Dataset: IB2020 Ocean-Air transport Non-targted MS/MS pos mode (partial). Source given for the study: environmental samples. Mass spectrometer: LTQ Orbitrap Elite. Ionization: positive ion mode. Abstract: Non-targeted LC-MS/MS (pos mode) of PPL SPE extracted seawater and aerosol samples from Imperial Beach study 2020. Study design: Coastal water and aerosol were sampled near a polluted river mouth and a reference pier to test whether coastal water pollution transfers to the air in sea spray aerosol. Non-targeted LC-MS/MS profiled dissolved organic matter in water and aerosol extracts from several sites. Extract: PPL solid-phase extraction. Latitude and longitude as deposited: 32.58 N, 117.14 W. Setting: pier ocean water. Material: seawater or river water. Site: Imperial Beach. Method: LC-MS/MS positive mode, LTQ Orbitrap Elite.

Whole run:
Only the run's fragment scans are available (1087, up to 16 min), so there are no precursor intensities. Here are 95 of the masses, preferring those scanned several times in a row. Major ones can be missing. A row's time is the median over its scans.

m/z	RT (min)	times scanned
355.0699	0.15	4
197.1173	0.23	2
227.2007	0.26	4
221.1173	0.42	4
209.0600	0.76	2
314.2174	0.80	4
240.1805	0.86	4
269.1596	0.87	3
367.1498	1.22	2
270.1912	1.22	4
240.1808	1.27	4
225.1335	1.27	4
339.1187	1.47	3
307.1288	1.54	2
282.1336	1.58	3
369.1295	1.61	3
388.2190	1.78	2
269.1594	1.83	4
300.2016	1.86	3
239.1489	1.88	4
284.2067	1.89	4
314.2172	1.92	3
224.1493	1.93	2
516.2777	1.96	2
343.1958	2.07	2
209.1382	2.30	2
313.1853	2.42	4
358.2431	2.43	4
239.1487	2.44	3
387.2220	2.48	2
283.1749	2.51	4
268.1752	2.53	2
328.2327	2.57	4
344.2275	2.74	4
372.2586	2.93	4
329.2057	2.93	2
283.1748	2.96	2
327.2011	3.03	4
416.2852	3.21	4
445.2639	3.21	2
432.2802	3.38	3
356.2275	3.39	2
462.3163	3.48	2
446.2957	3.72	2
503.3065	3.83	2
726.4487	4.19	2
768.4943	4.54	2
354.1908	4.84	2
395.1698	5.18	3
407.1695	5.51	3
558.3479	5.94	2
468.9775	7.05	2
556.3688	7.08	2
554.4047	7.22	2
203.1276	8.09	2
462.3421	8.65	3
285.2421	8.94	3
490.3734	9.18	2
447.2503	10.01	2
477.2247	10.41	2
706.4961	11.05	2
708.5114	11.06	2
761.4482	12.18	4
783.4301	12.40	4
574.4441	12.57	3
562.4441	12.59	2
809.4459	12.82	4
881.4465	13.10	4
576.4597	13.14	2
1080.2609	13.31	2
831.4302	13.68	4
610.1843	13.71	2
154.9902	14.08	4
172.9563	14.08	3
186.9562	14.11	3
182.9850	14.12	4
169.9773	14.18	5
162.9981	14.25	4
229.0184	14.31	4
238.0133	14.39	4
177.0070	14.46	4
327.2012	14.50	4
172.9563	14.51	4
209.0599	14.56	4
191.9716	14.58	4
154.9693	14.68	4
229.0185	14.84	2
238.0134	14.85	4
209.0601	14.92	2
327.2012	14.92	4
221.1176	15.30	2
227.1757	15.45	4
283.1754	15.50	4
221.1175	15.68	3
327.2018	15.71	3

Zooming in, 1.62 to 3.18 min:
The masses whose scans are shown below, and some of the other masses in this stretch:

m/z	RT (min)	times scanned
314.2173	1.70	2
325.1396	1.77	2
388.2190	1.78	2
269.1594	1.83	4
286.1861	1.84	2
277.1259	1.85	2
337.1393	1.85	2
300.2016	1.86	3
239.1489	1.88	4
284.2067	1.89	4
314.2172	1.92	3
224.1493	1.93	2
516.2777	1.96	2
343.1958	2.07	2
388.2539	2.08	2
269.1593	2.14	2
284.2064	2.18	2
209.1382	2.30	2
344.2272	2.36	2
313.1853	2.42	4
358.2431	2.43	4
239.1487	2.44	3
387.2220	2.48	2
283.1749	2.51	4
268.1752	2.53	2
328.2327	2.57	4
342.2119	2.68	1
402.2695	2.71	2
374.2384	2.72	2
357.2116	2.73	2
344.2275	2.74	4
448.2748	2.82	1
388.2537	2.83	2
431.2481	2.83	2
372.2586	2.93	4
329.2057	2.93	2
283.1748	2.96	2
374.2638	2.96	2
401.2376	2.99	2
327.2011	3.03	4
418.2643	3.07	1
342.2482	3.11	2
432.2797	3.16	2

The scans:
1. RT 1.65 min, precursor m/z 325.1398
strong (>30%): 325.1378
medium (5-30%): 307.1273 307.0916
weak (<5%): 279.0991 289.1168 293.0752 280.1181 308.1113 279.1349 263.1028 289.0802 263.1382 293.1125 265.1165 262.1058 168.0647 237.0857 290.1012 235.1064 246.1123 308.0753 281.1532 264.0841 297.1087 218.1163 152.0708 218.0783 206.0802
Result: Ion C15H21N2O6+, likely [M+H]+ of C15H20N2O6; structure open.
Fragment ions: 325.1378 = C15H21N2O6+ (precursor) | 308.1113 = C15H18NO6+ (loss of NH3) | 307.1273 = C15H19N2O5+ (loss of H2O) | 293.1125 = C14H17N2O5+ (loss of CH4O) | 290.1012 = C15H16NO5+ (loss of H2O + NH3) | 289.1168 = C15H17N2O4+ (loss of 2 H2O) | 265.1165 = C13H17N2O4+ (loss of C2H4O2) | 263.1382 = C14H19N2O3+ (loss of CH2O3) | 262.1058 = C14H16NO4+ (loss of CH5NO2) | 246.1123 = C14H16NO3+ (loss of CH5NO3) | 237.0857 = C11H13N2O4+ (loss of C4H8O2) | 235.1064 = C12H15N2O3+ (loss of C3H6O3) | 218.1163 = C13H16NO2+ (loss of C2H5NO4) | 206.0802 = C11H12NO3+ (loss of C4H9NO3) | 168.0647 = C8H10NO3+ (loss of C7H11NO3) | 152.0708 = C8H10NO2+ (loss of C7H11NO4)

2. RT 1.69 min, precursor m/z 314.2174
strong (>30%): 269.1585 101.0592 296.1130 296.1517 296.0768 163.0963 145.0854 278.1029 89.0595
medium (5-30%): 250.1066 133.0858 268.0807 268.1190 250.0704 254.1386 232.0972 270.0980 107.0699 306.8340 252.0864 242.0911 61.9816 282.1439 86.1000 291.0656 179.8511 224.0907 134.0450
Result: Ion C13H32NO7+, likely [M+NH4]+ of C13H28O7; structure open.

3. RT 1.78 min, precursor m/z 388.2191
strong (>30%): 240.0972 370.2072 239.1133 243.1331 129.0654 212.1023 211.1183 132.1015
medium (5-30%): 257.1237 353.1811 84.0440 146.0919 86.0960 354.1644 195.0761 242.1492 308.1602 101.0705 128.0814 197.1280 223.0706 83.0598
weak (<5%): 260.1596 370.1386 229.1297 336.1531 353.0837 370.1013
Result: Ion C16H30N5O6+, likely [M+H]+ of C16H29N5O6; structure open.
Possible structures for C16H29N5O6 [M+H]+ (probability): Gln-Gln-Leu, CC(C)CC(NC(=O)C(CCC(N)=O)NC(=O)C(N)CCC(N)=O)C(=O)O (0.28) | Gln-Gln-Ile, CCC(C)C(NC(=O)C(CCC(N)=O)NC(=O)C(N)CCC(N)=O)C(=O)O (0.15) | not listed (0.57)
Fragment ions: 370.2072 = C16H28N5O5+ (loss of H2O) | 353.1811 = C16H25N4O5+ (loss of H2O + NH3) | 308.1602 = C15H22N3O4+ | 257.1237 = C10H17N4O4+ (loss of C6H13NO2) | 243.1331 = C11H19N2O4+ (loss of C5H11N3O2) | 242.1492 = C11H20N3O3+ (loss of C5H10N2O3) | 240.0972 = C10H14N3O4+ (loss of C6H16N2O2) | 239.1133 = C10H15N4O3+ (loss of C6H15NO3) | 212.1023 = C9H14N3O3+ (loss of C7H16N2O3) | 211.1183 = C9H15N4O2+ (loss of C7H15NO4) | 197.1280 = C10H17N2O2+ (loss of C6H13N3O4) | 195.0761 = C9H11N2O3+ (loss of C7H19N3O3) | 146.0919 = C5H12N3O2+ | 132.1015 = C6H14NO2+ | 129.0654 = C5H9N2O2+ | 128.0814 = C5H10N3O+ | 101.0705 = C4H9N2O+ | 86.0960 = C5H12N+ | 84.0440 = C4H6NO+ | 83.0598 = C4H7N2+

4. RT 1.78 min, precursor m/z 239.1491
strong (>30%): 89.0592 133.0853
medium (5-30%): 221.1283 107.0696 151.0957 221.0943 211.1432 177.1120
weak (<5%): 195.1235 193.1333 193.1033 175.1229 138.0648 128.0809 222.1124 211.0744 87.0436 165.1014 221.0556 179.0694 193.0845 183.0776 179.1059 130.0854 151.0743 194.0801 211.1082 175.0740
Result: Likely pentaethylene glycol, OCCOCCOCCOCCOCCO (C10H22O6, [M+H]+).
Possible structures for C10H22O6 [M+H]+ (probability): pentaethylene glycol, OCCOCCOCCOCCOCCO (0.82) | not listed (0.18)
Fragment ions: 177.1120 = C8H17O4+ from *CCOCCOCCOCCO | 151.0957 = C6H15O4+ from *OCCOCCOCCO | 133.0853 = C6H13O3+ from *CCOCCOCCO | 107.0696 = C4H11O3+ from *OCCOCCO | 89.0592 = C4H9O2+ from *CCOCCO

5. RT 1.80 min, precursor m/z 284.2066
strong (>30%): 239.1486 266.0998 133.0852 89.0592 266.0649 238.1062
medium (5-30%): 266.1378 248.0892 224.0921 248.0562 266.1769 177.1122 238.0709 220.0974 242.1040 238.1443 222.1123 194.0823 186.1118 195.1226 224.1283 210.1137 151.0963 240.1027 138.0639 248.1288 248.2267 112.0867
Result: Ion formula probably C12H30NO6+.

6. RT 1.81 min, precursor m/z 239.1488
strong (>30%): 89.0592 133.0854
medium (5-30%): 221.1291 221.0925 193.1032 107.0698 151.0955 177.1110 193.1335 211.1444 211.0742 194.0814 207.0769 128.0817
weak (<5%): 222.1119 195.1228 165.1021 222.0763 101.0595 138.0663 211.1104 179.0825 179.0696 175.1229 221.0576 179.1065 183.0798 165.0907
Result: Likely pentaethylene glycol, OCCOCCOCCOCCOCCO (C10H22O6, [M+H]+).
Possible structures for C10H22O6 [M+H]+ (probability): pentaethylene glycol, OCCOCCOCCOCCOCCO (0.74) | not listed (0.26)
Fragment ions: 195.1228 = C8H19O5+ (loss of C2H4O) | 177.1110 = C8H17O4+ from *CCOCCOCCOCCO | 151.0955 = C6H15O4+ from *OCCOCCOCCO | 133.0854 = C6H13O3+ from *CCOCCOCCO | 107.0698 = C4H11O3+ from *OCCOCCO | 101.0595 = C5H9O2+ | 89.0592 = C4H9O2+ from *CCOCCO

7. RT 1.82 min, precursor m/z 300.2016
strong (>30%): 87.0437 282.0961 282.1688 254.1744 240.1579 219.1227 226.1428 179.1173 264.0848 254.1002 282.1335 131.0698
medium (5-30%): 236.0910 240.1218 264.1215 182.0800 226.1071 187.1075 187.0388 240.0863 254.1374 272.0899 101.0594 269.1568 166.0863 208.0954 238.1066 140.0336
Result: Ion formula probably C12H30NO7+. This scan alone may not settle the call.

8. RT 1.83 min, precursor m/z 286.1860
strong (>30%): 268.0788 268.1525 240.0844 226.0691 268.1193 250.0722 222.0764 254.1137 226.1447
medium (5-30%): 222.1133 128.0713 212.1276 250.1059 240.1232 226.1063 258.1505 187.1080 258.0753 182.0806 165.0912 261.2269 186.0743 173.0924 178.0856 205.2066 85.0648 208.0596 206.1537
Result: Ion formula probably C11H28NO7+. Another ion of the same compound would help confirm this.

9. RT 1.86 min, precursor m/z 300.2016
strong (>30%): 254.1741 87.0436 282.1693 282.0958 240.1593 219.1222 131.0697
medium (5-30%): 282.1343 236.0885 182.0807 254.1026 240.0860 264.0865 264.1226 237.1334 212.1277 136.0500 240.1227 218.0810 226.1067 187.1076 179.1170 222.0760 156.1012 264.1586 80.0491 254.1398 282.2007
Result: Ion formula probably C12H30NO7+. This scan alone may not settle the call.

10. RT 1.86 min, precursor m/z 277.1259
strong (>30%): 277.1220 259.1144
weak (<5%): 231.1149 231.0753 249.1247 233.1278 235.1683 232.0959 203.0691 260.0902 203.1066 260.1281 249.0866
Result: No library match. Tentative formulas, best first: C16H21O2S+ 0.33. Mass differences fit H2O to 259.1144.

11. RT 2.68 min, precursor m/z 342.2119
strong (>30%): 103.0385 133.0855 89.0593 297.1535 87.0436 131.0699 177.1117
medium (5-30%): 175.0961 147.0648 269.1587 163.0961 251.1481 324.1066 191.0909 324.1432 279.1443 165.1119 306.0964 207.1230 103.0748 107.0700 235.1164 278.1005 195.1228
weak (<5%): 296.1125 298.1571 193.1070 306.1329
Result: [M+NH4]+ of C14H28O8; a weak lead is CCOC(=O)COCCOCCOCCOCCOCCO or something close to it.
Possible structures for C14H28O8 [M+NH4]+ (probability): CCOC(=O)COCCOCCOCCOCCOCCO (0.42) | not listed (0.58)
Fragment ions: 297.1535 = C12H25O8+ (loss of C2H7N) | 269.1587 = C11H25O7+ (loss of C3H7NO) | 251.1481 = C11H23O6+ (loss of C3H9NO2) | 195.1228 = C8H19O5+ (loss of C6H13NO3) | 193.1070 = C8H17O5+ (loss of C6H15NO3) | 177.1117 = C8H17O4+ (loss of C6H15NO4) | 175.0961 = C8H15O4+ | 165.1119 = C7H17O4+ (loss of C7H15NO4) | 163.0961 = C7H15O4+ (loss of C7H17NO4) | 147.0648 = C6H11O4+ | 133.0855 = C6H13O3+ | 131.0699 = C6H11O3+ | 107.0700 = C4H11O3+ | 103.0748 = C5H11O2+ | 103.0385 = C4H7O3+ | 89.0593 = C4H9O2+ | 87.0436 = C4H7O2+

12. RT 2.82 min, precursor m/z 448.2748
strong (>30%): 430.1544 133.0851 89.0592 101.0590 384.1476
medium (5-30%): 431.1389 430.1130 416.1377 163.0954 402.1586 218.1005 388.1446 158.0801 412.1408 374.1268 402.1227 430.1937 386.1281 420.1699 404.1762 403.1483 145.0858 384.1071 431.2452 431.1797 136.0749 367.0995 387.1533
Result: Ion formula C18H42NO11+; adduct and structure open. This scan alone may not settle the call.

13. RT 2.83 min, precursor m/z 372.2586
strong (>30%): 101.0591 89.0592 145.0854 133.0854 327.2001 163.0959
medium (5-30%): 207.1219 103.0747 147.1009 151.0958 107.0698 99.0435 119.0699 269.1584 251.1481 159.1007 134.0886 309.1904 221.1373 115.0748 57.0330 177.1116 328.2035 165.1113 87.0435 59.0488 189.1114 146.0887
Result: Ion C16H38NO8+, likely [M+NH4]+ of C16H34O8; structure open.
Fragment ions: 327.2001 = C14H31O8+ (loss of C2H7N) | 309.1904 = C14H29O7+ | 269.1584 = C11H25O7+ (loss of C5H13NO) | 189.1114 = C9H17O4+ | 177.1116 = C8H17O4+ | 165.1113 = C7H17O4+ | 163.0959 = C7H15O4+ | 159.1007 = C8H15O3+ | 151.0958 = C6H15O4+ | 147.1009 = C7H15O3+ | 145.0854 = C7H13O3+ | 133.0854 = C6H13O3+ | 119.0699 = C5H11O3+ | 115.0748 = C6H11O2+ | 107.0698 = C4H11O3+ | 103.0747 = C5H11O2+ | 101.0591 = C5H9O2+ | 99.0435 = C5H7O2+ | 89.0592 = C4H9O2+ | 87.0435 = C4H7O2+ | 59.0488 = C3H7O+ | 57.0330 = C3H5O+

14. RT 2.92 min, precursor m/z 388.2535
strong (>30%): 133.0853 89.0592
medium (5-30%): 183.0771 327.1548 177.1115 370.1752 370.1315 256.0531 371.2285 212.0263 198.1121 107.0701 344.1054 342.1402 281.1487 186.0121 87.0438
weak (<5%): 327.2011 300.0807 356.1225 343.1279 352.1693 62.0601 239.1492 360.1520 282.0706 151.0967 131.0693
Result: Likely Octaethylene glycol, OCCOCCOCCOCCOCCOCCOCCOCCO (C16H34O9, [M+NH4]+).
Possible structures for C16H34O9 [M+NH4]+ (probability): Octaethylene glycol, OCCOCCOCCOCCOCCOCCOCCOCCO (0.80) | not listed (0.20)
Fragment ions: 198.1121 = C10H16NO3+ | 177.1115 = C8H17O4+ from *CCOCCOCCOCCO | 133.0853 = C6H13O3+ from *CCOCCOCCO | 107.0701 = C4H11O3+ from *OCCOCCO | 89.0592 = C4H9O2+ from *CCOCCO | 87.0438 = C4H7O2+

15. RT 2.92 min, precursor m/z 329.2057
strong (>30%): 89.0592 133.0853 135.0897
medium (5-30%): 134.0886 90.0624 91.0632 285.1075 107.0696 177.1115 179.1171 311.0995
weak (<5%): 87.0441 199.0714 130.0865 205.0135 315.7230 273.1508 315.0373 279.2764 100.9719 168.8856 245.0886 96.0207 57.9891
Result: Ion formula probably C16H29N2O5+. This scan alone may not settle the call.
Fragment ions: 179.1171 = C10H15N2O+ (loss of C6H14O4) | 177.1115 = C8H17O4+ (loss of C8H12N2O) | 133.0853 = C6H13O3+ (loss of C10H16N2O2) | 107.0696 = C4H11O3+ | 89.0592 = C4H9O2+ | 87.0441 = C4H7O2+

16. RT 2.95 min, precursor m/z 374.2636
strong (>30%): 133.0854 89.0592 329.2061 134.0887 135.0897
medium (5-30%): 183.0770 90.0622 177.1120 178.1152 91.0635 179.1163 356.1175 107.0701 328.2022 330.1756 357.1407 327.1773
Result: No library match. Formula: undetermined. Small ions: 133.0854 C6H13O3+, 107.0701 C4H11O3+, 89.0592 C4H9O2+.

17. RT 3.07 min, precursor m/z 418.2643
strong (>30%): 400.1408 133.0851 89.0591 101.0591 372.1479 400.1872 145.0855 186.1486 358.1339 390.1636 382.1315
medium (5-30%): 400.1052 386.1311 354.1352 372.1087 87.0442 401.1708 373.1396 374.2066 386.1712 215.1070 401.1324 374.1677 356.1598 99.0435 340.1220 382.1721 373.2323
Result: Ion formula probably C17H40NO10+. Another ion of the same compound would help confirm this.

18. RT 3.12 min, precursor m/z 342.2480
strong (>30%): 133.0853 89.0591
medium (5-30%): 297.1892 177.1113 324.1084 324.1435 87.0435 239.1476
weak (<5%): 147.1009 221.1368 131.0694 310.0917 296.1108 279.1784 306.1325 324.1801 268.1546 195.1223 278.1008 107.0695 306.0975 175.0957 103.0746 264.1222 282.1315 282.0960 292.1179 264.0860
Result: Ion C15H36NO7+, likely [M+NH4]+ of C15H32O7; structure open.
Fragment ions: 297.1892 = C13H29O7+ (loss of C2H7N) | 279.1784 = C13H27O6+ | 239.1476 = C10H23O6+ (loss of C5H13NO) | 177.1113 = C8H17O4+ | 147.1009 = C7H15O3+ | 133.0853 = C6H13O3+ | 131.0694 = C6H11O3+ | 89.0591 = C4H9O2+ | 87.0435 = C4H7O2+

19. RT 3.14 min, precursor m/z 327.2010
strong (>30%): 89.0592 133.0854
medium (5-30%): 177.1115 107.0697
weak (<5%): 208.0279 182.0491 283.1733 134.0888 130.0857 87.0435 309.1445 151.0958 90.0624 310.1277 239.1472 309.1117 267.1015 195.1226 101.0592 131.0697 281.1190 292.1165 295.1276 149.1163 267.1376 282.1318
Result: Likely heptaethylene glycol, OCCOCCOCCOCCOCCOCCOCCO or a close isomer (C14H30O8, [M+H]+).
Possible structures for C14H30O8 [M+H]+ (probability): heptaethylene glycol, OCCOCCOCCOCCOCCOCCOCCO (0.42) | not listed (0.58)
Fragment ions: 177.1115 = C8H17O4+ (loss of C6H14O4) | 133.0854 = C6H13O3+ (loss of C8H18O5) | 107.0697 = C4H11O3+ | 89.0592 = C4H9O2+

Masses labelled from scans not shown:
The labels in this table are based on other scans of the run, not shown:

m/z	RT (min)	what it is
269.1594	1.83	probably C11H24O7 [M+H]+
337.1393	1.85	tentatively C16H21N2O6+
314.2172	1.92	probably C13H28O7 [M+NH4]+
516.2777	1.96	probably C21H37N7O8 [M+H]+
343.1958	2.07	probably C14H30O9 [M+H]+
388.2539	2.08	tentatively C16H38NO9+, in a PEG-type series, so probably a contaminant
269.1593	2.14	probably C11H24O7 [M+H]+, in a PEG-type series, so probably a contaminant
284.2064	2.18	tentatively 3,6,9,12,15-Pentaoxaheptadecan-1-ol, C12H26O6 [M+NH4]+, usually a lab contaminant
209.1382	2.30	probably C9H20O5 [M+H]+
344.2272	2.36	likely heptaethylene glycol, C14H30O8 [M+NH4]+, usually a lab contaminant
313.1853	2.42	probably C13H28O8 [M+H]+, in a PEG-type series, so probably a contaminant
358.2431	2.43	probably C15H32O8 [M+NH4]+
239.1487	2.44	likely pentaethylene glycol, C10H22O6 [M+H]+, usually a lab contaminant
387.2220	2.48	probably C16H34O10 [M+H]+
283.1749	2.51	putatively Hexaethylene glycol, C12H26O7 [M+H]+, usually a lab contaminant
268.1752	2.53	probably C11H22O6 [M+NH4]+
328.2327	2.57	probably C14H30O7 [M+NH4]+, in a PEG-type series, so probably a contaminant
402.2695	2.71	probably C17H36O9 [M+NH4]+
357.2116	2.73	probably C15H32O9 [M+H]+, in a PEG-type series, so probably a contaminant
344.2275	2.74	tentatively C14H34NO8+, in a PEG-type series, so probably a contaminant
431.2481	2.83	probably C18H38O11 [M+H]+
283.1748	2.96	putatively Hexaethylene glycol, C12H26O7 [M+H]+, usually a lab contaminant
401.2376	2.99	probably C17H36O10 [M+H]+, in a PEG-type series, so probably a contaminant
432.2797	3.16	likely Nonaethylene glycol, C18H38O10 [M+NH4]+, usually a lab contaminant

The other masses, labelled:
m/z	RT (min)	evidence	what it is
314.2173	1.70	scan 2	probably C13H28O7 [M+NH4]+
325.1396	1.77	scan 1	probably C15H20N2O6 [M+H]+
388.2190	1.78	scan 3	probably C16H29N5O6 [M+H]+
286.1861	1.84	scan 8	tentatively C11H28NO7+
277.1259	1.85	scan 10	unassigned
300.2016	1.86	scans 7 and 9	tentatively C12H30NO7+, in a PEG-type series, so probably a contaminant
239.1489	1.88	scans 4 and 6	likely pentaethylene glycol, C10H22O6 [M+H]+, usually a lab contaminant
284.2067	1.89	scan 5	tentatively C12H30NO6+
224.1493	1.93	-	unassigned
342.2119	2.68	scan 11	tentatively CCOC(=O)COCCOCCOCCOCCOCCO or an isomer, C14H28O8 [M+NH4]+, usually a lab contaminant
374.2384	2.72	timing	probably [M+NH4]+ of the molecule that gives 357.2116 (C15H32O9), in a PEG-type series, so probably a contaminant
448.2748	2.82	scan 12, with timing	probably [M+NH4]+ of the molecule that gives 431.2481 (C18H38O11)
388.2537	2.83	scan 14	likely Octaethylene glycol, C16H34O9 [M+NH4]+, usually a lab contaminant
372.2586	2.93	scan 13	probably C16H34O8 [M+NH4]+, in a PEG-type series, so probably a contaminant
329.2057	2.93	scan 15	tentatively C16H29N2O5+
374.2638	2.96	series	likely a PEG-type polymer or detergent, one of a series 44.026 Da apart in neutral mass
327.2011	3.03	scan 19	likely heptaethylene glycol or an isomer, C14H30O8 [M+H]+, usually a lab contaminant
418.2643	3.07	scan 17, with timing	probably [M+NH4]+ of the molecule that gives 401.2376 (C17H36O10), in a PEG-type series, so probably a contaminant
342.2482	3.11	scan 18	probably C15H32O7 [M+NH4]+

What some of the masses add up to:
- At 2.73 min, 2 masses probably come from one molecule, C15H32O9, in a PEG-type series, so probably a contaminant: 357.2116 [M+H]+ and 374.2384 [M+NH4]+.
- At 2.83 min, 2 masses probably come from one molecule, C18H38O11: 431.2481 [M+H]+ and 448.2748 [M+NH4]+.
- At 2.99 min, 2 masses probably come from one molecule, C17H36O10, in a PEG-type series, so probably a contaminant: 401.2376 [M+H]+ and 418.2643 [M+NH4]+.